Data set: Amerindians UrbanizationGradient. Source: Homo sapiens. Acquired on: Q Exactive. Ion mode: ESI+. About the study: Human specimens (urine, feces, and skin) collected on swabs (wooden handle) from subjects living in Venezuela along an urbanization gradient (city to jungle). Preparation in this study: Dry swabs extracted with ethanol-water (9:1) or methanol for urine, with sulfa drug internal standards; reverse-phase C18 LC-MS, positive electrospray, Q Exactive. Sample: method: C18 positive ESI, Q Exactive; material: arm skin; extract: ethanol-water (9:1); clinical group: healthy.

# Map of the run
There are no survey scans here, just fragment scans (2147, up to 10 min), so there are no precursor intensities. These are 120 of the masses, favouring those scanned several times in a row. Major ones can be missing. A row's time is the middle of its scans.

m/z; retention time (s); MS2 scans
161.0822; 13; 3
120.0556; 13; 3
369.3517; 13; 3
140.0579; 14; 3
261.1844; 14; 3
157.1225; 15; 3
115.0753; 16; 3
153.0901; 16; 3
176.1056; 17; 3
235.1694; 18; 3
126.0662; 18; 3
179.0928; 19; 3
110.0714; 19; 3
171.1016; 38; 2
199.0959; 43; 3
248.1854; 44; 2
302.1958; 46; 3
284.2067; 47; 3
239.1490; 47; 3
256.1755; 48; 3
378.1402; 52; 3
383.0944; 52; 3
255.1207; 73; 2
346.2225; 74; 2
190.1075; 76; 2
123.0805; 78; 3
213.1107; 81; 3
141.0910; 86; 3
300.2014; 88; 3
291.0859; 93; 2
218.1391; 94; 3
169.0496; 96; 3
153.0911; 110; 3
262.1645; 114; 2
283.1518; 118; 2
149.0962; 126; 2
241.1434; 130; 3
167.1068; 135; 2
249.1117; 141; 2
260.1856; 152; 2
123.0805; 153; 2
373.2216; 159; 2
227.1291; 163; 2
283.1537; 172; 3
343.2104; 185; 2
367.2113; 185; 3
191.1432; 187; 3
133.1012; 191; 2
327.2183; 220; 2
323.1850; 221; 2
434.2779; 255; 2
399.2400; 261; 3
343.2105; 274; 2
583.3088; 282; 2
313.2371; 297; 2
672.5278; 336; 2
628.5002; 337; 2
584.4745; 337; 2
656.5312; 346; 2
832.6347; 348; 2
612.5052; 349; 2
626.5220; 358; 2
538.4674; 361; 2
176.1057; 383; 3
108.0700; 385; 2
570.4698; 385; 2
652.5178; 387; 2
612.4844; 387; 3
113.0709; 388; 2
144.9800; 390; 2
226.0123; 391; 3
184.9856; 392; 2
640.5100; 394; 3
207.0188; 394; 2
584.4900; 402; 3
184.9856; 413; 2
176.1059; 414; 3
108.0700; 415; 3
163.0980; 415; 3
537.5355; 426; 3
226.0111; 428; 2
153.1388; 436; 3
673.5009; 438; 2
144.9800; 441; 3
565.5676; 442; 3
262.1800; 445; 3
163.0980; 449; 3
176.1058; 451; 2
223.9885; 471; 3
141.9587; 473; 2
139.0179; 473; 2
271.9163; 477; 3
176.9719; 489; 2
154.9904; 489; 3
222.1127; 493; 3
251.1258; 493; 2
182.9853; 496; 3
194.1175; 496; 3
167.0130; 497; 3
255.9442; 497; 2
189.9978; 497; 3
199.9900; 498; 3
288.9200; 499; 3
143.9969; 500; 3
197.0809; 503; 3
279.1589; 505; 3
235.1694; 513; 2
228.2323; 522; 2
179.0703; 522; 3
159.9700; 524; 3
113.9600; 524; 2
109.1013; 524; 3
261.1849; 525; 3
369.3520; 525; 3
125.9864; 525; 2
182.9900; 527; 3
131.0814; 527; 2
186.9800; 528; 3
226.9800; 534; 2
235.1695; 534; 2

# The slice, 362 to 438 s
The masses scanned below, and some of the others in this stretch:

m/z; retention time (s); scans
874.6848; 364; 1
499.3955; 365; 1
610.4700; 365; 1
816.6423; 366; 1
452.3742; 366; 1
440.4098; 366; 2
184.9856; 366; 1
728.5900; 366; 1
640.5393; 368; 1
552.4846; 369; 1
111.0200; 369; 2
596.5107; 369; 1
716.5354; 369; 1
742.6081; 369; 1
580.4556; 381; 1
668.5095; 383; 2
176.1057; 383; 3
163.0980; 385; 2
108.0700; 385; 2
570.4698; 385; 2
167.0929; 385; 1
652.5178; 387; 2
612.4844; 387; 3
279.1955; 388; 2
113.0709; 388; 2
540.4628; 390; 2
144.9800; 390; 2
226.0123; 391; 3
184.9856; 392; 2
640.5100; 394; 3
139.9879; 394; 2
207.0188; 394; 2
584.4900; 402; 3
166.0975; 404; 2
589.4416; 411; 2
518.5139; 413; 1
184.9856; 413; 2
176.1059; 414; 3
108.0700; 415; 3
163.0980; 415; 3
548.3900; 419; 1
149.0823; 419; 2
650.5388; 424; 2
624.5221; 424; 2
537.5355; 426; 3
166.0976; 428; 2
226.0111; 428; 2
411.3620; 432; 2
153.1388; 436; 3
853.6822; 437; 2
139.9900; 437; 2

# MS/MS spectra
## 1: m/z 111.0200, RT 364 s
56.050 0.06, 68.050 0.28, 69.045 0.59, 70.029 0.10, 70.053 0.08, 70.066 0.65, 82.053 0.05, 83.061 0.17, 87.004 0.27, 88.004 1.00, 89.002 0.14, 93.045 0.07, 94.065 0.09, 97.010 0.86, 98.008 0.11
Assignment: Not annotated.

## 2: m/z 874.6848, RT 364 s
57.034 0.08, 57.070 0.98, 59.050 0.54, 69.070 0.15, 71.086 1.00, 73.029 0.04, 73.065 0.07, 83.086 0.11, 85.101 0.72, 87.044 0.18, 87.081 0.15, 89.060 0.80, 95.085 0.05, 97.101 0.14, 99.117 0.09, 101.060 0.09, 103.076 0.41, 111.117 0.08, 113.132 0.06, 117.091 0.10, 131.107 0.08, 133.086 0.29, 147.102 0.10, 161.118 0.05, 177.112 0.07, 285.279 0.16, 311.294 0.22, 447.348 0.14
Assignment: By mass alone: 131.107 C7H15O2+, 113.132 C8H17+, 111.117 C8H15+, 99.117 C7H15+, 97.101 C7H13+, 95.085 C7H11+, 89.060 C4H9O2+, 87.081 C5H11O+, 87.044 C4H7O2+, 85.101 C6H13+, 83.086 C6H11+, 73.065 C4H9O+, 71.086 C5H11+, 69.070 C5H9+, 59.050 C3H7O+, 57.070 C4H9+, 57.034 C3H5O+. Possible markers: 89.060 (polyethylene glycol unit).

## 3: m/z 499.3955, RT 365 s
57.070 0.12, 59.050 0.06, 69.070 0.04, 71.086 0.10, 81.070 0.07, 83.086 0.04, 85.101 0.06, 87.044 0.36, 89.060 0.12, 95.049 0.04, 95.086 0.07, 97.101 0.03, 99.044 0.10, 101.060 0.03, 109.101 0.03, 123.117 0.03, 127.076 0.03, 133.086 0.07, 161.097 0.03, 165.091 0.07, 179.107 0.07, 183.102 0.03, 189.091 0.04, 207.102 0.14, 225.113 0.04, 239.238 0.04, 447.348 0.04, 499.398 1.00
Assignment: By mass alone: 127.076 C7H11O2+, 123.117 C9H15+, 109.101 C8H13+, 97.101 C7H13+, 95.086 C7H11+, 89.060 C4H9O2+, 87.044 C4H7O2+, 85.101 C6H13+, 83.086 C6H11+, 81.070 C6H9+, 71.086 C5H11+, 69.070 C5H9+, 59.050 C3H7O+, 57.070 C4H9+. Possible markers: 89.060 (polyethylene glycol unit).

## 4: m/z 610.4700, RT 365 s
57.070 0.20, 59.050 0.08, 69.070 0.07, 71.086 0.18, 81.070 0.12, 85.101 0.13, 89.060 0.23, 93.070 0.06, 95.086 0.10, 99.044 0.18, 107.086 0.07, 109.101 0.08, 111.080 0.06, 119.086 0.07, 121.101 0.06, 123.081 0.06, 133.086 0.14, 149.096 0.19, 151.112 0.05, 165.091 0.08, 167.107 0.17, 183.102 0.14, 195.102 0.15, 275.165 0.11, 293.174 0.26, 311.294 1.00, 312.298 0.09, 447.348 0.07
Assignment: Tentative composition C35H64NO7+. This scan alone may not settle the call.
Chance of each structure for C35H60O7 [M+NH4]+: CCCCCCCCCCCCC(O)C1CCC(C(O)CCCCC(=O)CC2CCCC(CC3=CC(C)OC3=O)O2)O1, p=0.12; something else, p=0.88
Peak formulas, by exact mass: 447.348 C28H47O4+; 311.294 C20H39O2+; 293.174 C17H25O4+; 275.165 C17H23O3+; 195.102 C11H15O3+; 183.102 C10H15O3+; 167.107 C10H15O2+; 165.091 C10H13O2+; 151.112 C10H15O+; 149.096 C10H13O+; 119.086 C9H11+; 111.080 C7H11O+; 109.101 C8H13+; 107.086 C8H11+; 99.044 C5H7O2+; 95.086 C7H11+; 93.070 C7H9+; 85.101 C6H13+; 81.070 C6H9+; 71.086 C5H11+; 69.070 C5H9+; 59.050 C3H7O+; 57.070 C4H9+

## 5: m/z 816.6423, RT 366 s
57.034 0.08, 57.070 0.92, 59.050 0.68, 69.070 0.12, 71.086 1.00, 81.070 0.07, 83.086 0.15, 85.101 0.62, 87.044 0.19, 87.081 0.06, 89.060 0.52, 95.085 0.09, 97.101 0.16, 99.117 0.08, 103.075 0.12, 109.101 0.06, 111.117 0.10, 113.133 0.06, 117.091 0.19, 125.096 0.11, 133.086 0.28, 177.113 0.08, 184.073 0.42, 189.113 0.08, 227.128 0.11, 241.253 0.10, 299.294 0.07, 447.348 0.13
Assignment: By mass alone: 117.091 C6H13O2+, 113.133 C8H17+, 111.117 C8H15+, 109.101 C8H13+, 99.117 C7H15+, 97.101 C7H13+, 95.085 C7H11+, 89.060 C4H9O2+, 87.081 C5H11O+, 87.044 C4H7O2+, 85.101 C6H13+, 83.086 C6H11+, 81.070 C6H9+, 71.086 C5H11+, 69.070 C5H9+, 59.050 C3H7O+, 57.070 C4H9+, 57.034 C3H5O+. Possible markers: 89.060 (polyethylene glycol unit).

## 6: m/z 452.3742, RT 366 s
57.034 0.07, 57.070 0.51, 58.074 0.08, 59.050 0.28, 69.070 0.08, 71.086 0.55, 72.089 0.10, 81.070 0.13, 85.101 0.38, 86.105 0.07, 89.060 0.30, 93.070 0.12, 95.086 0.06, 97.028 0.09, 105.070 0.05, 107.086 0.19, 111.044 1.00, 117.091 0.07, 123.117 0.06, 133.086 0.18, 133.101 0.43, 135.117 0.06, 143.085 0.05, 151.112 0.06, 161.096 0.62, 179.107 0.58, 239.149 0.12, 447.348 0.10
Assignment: Tentative composition C27H50NO4+.
Peak formulas, by exact mass: 179.107 C11H15O2+; 161.096 C11H13O+; 151.112 C10H15O+; 143.085 C11H11+; 135.117 C10H15+; 133.101 C10H13+; 123.117 C9H15+; 117.091 C6H13O2+; 111.044 C6H7O2+; 107.086 C8H11+; 105.070 C8H9+; 97.028 C5H5O2+; 95.086 C7H11+; 93.070 C7H9+; 85.101 C6H13+; 81.070 C6H9+; 71.086 C5H11+; 69.070 C5H9+; 59.050 C3H7O+; 57.070 C4H9+; 57.034 C3H5O+

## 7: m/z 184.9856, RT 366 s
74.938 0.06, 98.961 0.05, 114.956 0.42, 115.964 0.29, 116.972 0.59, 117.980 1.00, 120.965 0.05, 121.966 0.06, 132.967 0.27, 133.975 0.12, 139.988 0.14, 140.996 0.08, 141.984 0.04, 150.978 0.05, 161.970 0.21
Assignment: Reads as inorganic or metal-containing ion.

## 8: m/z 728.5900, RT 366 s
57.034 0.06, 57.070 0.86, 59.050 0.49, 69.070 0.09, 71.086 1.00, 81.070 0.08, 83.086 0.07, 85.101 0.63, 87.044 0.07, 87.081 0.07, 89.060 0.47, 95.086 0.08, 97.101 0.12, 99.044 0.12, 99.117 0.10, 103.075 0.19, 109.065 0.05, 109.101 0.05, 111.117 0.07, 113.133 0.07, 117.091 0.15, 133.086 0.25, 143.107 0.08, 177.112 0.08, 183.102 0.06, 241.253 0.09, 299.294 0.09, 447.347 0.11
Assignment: [M+NH4]+ of C38H78O11; a weak lead is CCCCCCCCCCCCCOCC(C)OCC(C)OCC(C)OCC(C)OCC(C)OCCOCCOCCOCCOCCO or something close to it.
Chance of each structure for C38H78O11 [M+NH4]+: CCCCCCCCCCCCCOCC(C)OCC(C)OCC(C)OCC(C)OCC(C)OCCOCCOCCOCCOCCO, p=0.24; CCCCCCCCCCCCOCC(C)OCC(C)OCC(C)OCC(C)OCC(C)OCC(C)OCCOCCOCCOCCO, p=0.09; CCCCCCCCCCCCCCOCC(C)OCC(C)OCC(C)OCC(C)OCCOCCOCCOCCOCCOCCO, p=0.04; something else, p=0.63
Peak formulas, by exact mass: 299.294 C19H39O2+; 241.253 C16H33O+; 183.102 C10H15O3+; 143.107 C8H15O2+; 117.091 C6H13O2+; 113.133 C8H17+; 111.117 C8H15+; 109.101 C8H13+; 109.065 C7H9O+; 103.075 C5H11O2+; 99.117 C7H15+; 99.044 C5H7O2+; 97.101 C7H13+; 95.086 C7H11+; 87.081 C5H11O+; 87.044 C4H7O2+; 85.101 C6H13+; 83.086 C6H11+; 81.070 C6H9+; 71.086 C5H11+; 69.070 C5H9+; 59.050 C3H7O+; 57.070 C4H9+; 57.034 C3H5O+

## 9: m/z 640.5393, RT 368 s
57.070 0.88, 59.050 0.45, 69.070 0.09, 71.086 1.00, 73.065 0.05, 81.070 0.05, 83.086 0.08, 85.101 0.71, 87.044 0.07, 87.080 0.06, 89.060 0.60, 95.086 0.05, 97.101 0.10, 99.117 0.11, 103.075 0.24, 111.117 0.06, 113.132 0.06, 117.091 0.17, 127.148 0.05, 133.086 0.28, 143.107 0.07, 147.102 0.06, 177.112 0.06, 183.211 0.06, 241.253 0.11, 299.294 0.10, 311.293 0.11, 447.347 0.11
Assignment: [M+NH4]+ of C34H70O9; a weak lead is CCCCCCCCCCCCCCCCCCOCCOCCOCCOCCOCCOCCOCCOCCO or something close to it. Likely class: Organooxygen compounds.
Peak formulas, by exact mass: 311.293 C20H39O2+; 299.294 C19H39O2+; 241.253 C16H33O+; 183.211 C13H27+; 147.102 C7H15O3+; 143.107 C8H15O2+; 127.148 C9H19+; 117.091 C6H13O2+; 113.132 C8H17+; 111.117 C8H15+; 103.075 C5H11O2+; 99.117 C7H15+; 97.101 C7H13+; 95.086 C7H11+; 87.080 C5H11O+; 87.044 C4H7O2+; 85.101 C6H13+; 83.086 C6H11+; 81.070 C6H9+; 73.065 C4H9O+; 71.086 C5H11+; 69.070 C5H9+; 59.050 C3H7O+; 57.070 C4H9+

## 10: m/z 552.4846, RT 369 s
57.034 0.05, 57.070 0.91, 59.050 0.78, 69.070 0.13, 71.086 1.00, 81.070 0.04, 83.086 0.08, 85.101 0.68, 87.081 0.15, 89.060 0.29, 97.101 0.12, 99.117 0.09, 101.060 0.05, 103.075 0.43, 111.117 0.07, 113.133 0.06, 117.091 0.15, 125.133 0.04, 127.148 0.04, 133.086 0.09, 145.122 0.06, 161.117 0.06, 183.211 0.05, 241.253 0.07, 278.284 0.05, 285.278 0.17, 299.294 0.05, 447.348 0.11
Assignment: C30H66NO7+; most likely C30H62O7 as [M+NH4]+. No structure assigned. Likely class: Organooxygen compounds.
Chance of each structure for C30H62O7 [M+NH4]+: CCCCCCCCCCCCOCC(C)OCC(C)OCC(C)OCC(C)OCC(C)OCC(C)O, p=0.38; CCCCCCCCCCCCCCCOCC(C)OCC(C)OCC(C)OCCOCCOCCO, p=0.05; something else, p=0.57
Peak formulas, by exact mass: 299.294 C19H39O2+; 285.278 C18H37O2+; 278.284 C19H36N+; 241.253 C16H33O+; 183.211 C13H27+; 161.117 C8H17O3+; 145.122 C8H17O2+; 127.148 C9H19+; 125.133 C9H17+; 117.091 C6H13O2+; 113.133 C8H17+; 111.117 C8H15+; 103.075 C5H11O2+; 101.060 C5H9O2+; 99.117 C7H15+; 97.101 C7H13+; 87.081 C5H11O+; 85.101 C6H13+; 83.086 C6H11+; 81.070 C6H9+; 71.086 C5H11+; 69.070 C5H9+; 59.050 C3H7O+; 57.070 C4H9+; 57.034 C3H5O+

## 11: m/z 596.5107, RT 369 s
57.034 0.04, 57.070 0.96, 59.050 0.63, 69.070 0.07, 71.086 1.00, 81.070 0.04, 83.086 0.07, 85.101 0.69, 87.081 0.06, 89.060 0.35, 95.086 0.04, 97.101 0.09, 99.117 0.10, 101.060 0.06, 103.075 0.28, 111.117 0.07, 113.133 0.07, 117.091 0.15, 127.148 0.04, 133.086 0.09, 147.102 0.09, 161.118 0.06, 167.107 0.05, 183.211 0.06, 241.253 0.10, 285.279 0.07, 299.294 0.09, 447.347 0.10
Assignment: [M+NH4]+ of C32H66O8; a weak lead is CCCCCCCCCCCCCOCC(C)OCC(C)OCC(C)OCC(C)OCC(C)OCCOCCO or something close to it.
Chance of each structure for C32H66O8 [M+NH4]+: CCCCCCCCCCCCCOCC(C)OCC(C)OCC(C)OCC(C)OCC(C)OCCOCCO, p=0.25; CCCCCCCCCCCCCCOCC(C)OCC(C)OCC(C)OCC(C)OCCOCCOCCO, p=0.03; something else, p=0.72
Peak formulas, by exact mass: 299.294 C19H39O2+; 285.279 C18H37O2+; 241.253 C16H33O+; 183.211 C13H27+; 167.107 C10H15O2+; 161.118 C8H17O3+; 147.102 C7H15O3+; 127.148 C9H19+; 117.091 C6H13O2+; 113.133 C8H17+; 111.117 C8H15+; 103.075 C5H11O2+; 101.060 C5H9O2+; 99.117 C7H15+; 97.101 C7H13+; 95.086 C7H11+; 87.081 C5H11O+; 85.101 C6H13+; 83.086 C6H11+; 81.070 C6H9+; 71.086 C5H11+; 69.070 C5H9+; 59.050 C3H7O+; 57.070 C4H9+; 57.034 C3H5O+

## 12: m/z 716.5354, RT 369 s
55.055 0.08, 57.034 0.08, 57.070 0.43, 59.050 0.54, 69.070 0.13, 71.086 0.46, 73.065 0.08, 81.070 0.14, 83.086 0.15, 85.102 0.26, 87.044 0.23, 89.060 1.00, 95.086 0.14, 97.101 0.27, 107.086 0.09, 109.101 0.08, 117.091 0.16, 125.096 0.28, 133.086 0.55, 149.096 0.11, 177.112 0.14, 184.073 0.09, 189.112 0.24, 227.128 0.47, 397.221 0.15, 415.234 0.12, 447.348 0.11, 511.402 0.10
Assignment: Tentative composition C39H74NO10+.
Peak formulas, by exact mass: 511.402 C30H55O6+; 415.234 C21H35O8+; 227.128 C12H19O4+; 189.112 C9H17O4+; 149.096 C10H13O+; 117.091 C6H13O2+; 109.101 C8H13+; 107.086 C8H11+; 97.101 C7H13+; 95.086 C7H11+; 87.044 C4H7O2+; 85.102 C6H13+; 83.086 C6H11+; 81.070 C6H9+; 73.065 C4H9O+; 71.086 C5H11+; 69.070 C5H9+; 59.050 C3H7O+; 57.070 C4H9+; 57.034 C3H5O+; 55.055 C4H7+

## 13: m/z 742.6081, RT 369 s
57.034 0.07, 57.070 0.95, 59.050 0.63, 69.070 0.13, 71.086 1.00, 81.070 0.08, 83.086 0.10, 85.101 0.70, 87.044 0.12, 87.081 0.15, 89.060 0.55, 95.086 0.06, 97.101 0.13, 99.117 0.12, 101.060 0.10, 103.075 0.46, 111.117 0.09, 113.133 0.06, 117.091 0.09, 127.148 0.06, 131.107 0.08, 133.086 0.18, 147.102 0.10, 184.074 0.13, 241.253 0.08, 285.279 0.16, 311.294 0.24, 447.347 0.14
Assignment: [M+NH4]+ of C39H80O11; a weak lead is CCCCCCCCCCCCCOCC(C)OCC(C)OCC(C)OCC(C)OCC(C)OCC(C)OCCOCCOCCOCCO or something close to it.
Chance of each structure for C39H80O11 [M+NH4]+: CCCCCCCCCCCCCOCC(C)OCC(C)OCC(C)OCC(C)OCC(C)OCC(C)OCCOCCOCCOCCO, p=0.23; CCCCCCCCCCCCCCCOCC(C)OCC(C)OCC(C)OCC(C)OCCOCCOCCOCCOCCOCCO, p=0.07; CCCCCCCCCCCCCCOCC(C)OCC(C)OCC(C)OCC(C)OCC(C)OCCOCCOCCOCCOCCO, p=0.04; something else, p=0.66
Peak formulas, by exact mass: 311.294 C20H39O2+; 285.279 C18H37O2+; 241.253 C16H33O+; 147.102 C7H15O3+; 131.107 C7H15O2+; 127.148 C9H19+; 117.091 C6H13O2+; 113.133 C8H17+; 111.117 C8H15+; 103.075 C5H11O2+; 101.060 C5H9O2+; 99.117 C7H15+; 97.101 C7H13+; 95.086 C7H11+; 87.081 C5H11O+; 87.044 C4H7O2+; 85.101 C6H13+; 83.086 C6H11+; 81.070 C6H9+; 71.086 C5H11+; 69.070 C5H9+; 59.050 C3H7O+; 57.070 C4H9+; 57.034 C3H5O+

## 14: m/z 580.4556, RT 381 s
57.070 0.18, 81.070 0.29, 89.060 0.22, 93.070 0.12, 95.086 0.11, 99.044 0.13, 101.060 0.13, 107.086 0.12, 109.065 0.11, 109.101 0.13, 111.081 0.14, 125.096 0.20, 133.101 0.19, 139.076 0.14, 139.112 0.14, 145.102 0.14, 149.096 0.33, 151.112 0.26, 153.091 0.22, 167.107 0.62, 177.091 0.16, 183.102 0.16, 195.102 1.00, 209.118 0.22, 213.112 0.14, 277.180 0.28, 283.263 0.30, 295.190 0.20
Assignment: Ranked ion formulas (unconfirmed): C34H62NO6+ 0.54. Assuming C34H62NO6+: fragments: 295.190 C17H27O4+, 283.263 C18H35O2+, 277.180 C17H25O3+, 213.112 C11H17O4+, 209.118 C12H17O3+, 195.102 C11H15O3+, 183.102 C10H15O3+, 177.091 C11H13O2+, 167.107 C10H15O2+, 153.091 C9H13O2+, 151.112 C10H15O+, 149.096 C10H13O+, 145.102 C11H13+, 139.112 C9H15O+, 139.076 C8H11O2+, 133.101 C10H13+, 111.081 C7H11O+, 109.101 C8H13+, 109.065 C7H9O+, 107.086 C8H11+, 101.060 C5H9O2+, 99.044 C5H7O2+, 95.086 C7H11+, 93.070 C7H9+, 81.070 C6H9+, 57.070 C4H9+.

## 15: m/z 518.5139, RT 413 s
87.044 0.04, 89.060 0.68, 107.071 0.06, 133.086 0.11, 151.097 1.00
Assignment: C31H68NO4+; most likely C31H64O4 as [M+NH4]+. No structure assigned.
Chance of each structure for C31H64O4 [M+NH4]+: 2-[2-(2-pentacosoxyethoxy)ethoxy]ethanol, CCCCCCCCCCCCCCCCCCCCCCCCCOCCOCCOCCO, p=0.39; 1-[2-[2-(2-dodecoxyethoxy)ethoxy]ethoxy]tridecane, CCCCCCCCCCCCCOCCOCCOCCOCCCCCCCCCCCC, p=0.19; something else, p=0.42
Peak formulas, by exact mass: 151.097 C6H15O4+; 107.071 C4H11O3+; 87.044 C4H7O2+

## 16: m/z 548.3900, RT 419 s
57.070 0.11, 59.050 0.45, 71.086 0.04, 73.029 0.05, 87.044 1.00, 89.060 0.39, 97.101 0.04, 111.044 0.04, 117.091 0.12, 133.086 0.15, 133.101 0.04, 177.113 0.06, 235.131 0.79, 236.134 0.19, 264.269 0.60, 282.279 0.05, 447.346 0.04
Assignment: By mass alone: 89.060 C4H9O2+, 87.044 C4H7O2+, 73.029 C3H5O2+, 59.050 C3H7O+, 57.070 C4H9+. Possible markers: 89.060 (polyethylene glycol unit). Ranked ion formulas (unconfirmed): C27H54N3O8+ 0.14.

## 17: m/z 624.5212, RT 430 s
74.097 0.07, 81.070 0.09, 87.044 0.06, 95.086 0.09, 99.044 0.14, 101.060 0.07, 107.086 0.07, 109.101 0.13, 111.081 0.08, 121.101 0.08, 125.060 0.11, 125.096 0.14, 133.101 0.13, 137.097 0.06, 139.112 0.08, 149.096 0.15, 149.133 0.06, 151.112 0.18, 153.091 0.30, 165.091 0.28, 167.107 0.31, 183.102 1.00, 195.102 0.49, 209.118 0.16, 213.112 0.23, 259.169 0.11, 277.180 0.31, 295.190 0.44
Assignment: Tentative composition C37H70NO6+.
Peak formulas, by exact mass: 295.190 C17H27O4+; 277.180 C17H25O3+; 259.169 C17H23O2+; 213.112 C11H17O4+; 209.118 C12H17O3+; 195.102 C11H15O3+; 183.102 C10H15O3+; 167.107 C10H15O2+; 165.091 C10H13O2+; 153.091 C9H13O2+; 151.112 C10H15O+; 149.133 C11H17+; 149.096 C10H13O+; 139.112 C9H15O+; 137.097 C9H13O+; 133.101 C10H13+; 125.060 C7H9O2+; 111.081 C7H11O+; 109.101 C8H13+; 107.086 C8H11+; 101.060 C5H9O2+; 99.044 C5H7O2+; 95.086 C7H11+; 87.044 C4H7O2+; 81.070 C6H9+

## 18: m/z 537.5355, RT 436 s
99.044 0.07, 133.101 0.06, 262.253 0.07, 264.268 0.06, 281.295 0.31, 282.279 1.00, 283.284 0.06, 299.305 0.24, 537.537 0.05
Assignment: [M+H]+ of C34H68N2O2; a weak lead is N-[2-(hexadecanoylamino)ethyl]hexadecanamide, CCCCCCCCCCCCCCCC(=O)NCCNC(=O)CCCCCCCCCCCCCCC or something close to it.
Peak formulas, by exact mass: 537.537 precursor; 299.305 C18H39N2O+; 282.279 C18H36NO+; 281.295 C18H37N2+; 264.268 C18H34N+; 262.253 C18H32N+; 133.101 C10H13+; 99.044 C5H7O2+

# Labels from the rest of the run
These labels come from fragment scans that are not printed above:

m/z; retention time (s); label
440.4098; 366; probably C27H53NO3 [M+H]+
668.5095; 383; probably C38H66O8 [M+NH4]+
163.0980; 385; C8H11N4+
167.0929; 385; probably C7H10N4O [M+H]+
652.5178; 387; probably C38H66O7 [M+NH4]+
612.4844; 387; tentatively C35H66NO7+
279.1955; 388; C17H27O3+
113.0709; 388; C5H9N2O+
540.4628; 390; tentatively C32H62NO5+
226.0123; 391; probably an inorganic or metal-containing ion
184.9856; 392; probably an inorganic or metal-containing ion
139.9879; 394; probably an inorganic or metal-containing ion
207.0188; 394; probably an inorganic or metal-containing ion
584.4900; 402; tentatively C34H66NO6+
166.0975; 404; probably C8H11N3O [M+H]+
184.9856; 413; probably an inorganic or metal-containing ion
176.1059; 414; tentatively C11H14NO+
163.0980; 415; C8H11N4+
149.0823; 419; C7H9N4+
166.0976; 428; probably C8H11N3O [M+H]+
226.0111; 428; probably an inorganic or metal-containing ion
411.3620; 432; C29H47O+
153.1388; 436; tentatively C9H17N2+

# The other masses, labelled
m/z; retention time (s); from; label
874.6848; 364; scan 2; unlabelled
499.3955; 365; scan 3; unlabelled
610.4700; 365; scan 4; tentatively C35H64NO7+
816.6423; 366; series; probably a PEG-type polymer or detergent, one of a series 44.026 Da apart in neutral mass
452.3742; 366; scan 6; tentatively C27H50NO4+
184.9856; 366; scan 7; probably an inorganic or metal-containing ion
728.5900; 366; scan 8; tentatively CCCCCCCCCCCCCOCC(C)OCC(C)OCC(C)OCC(C)OCC(C)OCCOCCOCCOCCOCCO or an isomer, C38H78O11 [M+NH4]+, usually a lab contaminant
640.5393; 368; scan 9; tentatively CCCCCCCCCCCCCCCCCCOCCOCCOCCOCCOCCOCCOCCOCCO or an isomer, C34H70O9 [M+NH4]+, usually a lab contaminant
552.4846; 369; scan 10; probably C30H62O7 [M+NH4]+, in a PEG-type series, so probably a contaminant
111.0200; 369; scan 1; unlabelled
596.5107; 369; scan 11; tentatively CCCCCCCCCCCCCOCC(C)OCC(C)OCC(C)OCC(C)OCC(C)OCCOCCO or an isomer, C32H66O8 [M+NH4]+, usually a lab contaminant
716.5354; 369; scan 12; tentatively C39H74NO10+
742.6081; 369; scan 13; tentatively CCCCCCCCCCCCCOCC(C)OCC(C)OCC(C)OCC(C)OCC(C)OCC(C)OCCOCCOCCOCCO or an isomer, C39H80O11 [M+NH4]+, usually a lab contaminant
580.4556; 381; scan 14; unlabelled
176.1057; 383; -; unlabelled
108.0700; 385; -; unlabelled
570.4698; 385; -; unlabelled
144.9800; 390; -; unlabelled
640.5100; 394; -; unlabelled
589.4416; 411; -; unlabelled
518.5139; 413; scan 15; probably C31H64O4 [M+NH4]+
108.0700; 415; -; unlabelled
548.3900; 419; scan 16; unlabelled
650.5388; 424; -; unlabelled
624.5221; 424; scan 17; tentatively C37H70NO6+
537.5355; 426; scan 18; tentatively N-[2-(hexadecanoylamino)ethyl]hexadecanamide or an isomer, C34H68N2O2 [M+H]+, usually a lab contaminant
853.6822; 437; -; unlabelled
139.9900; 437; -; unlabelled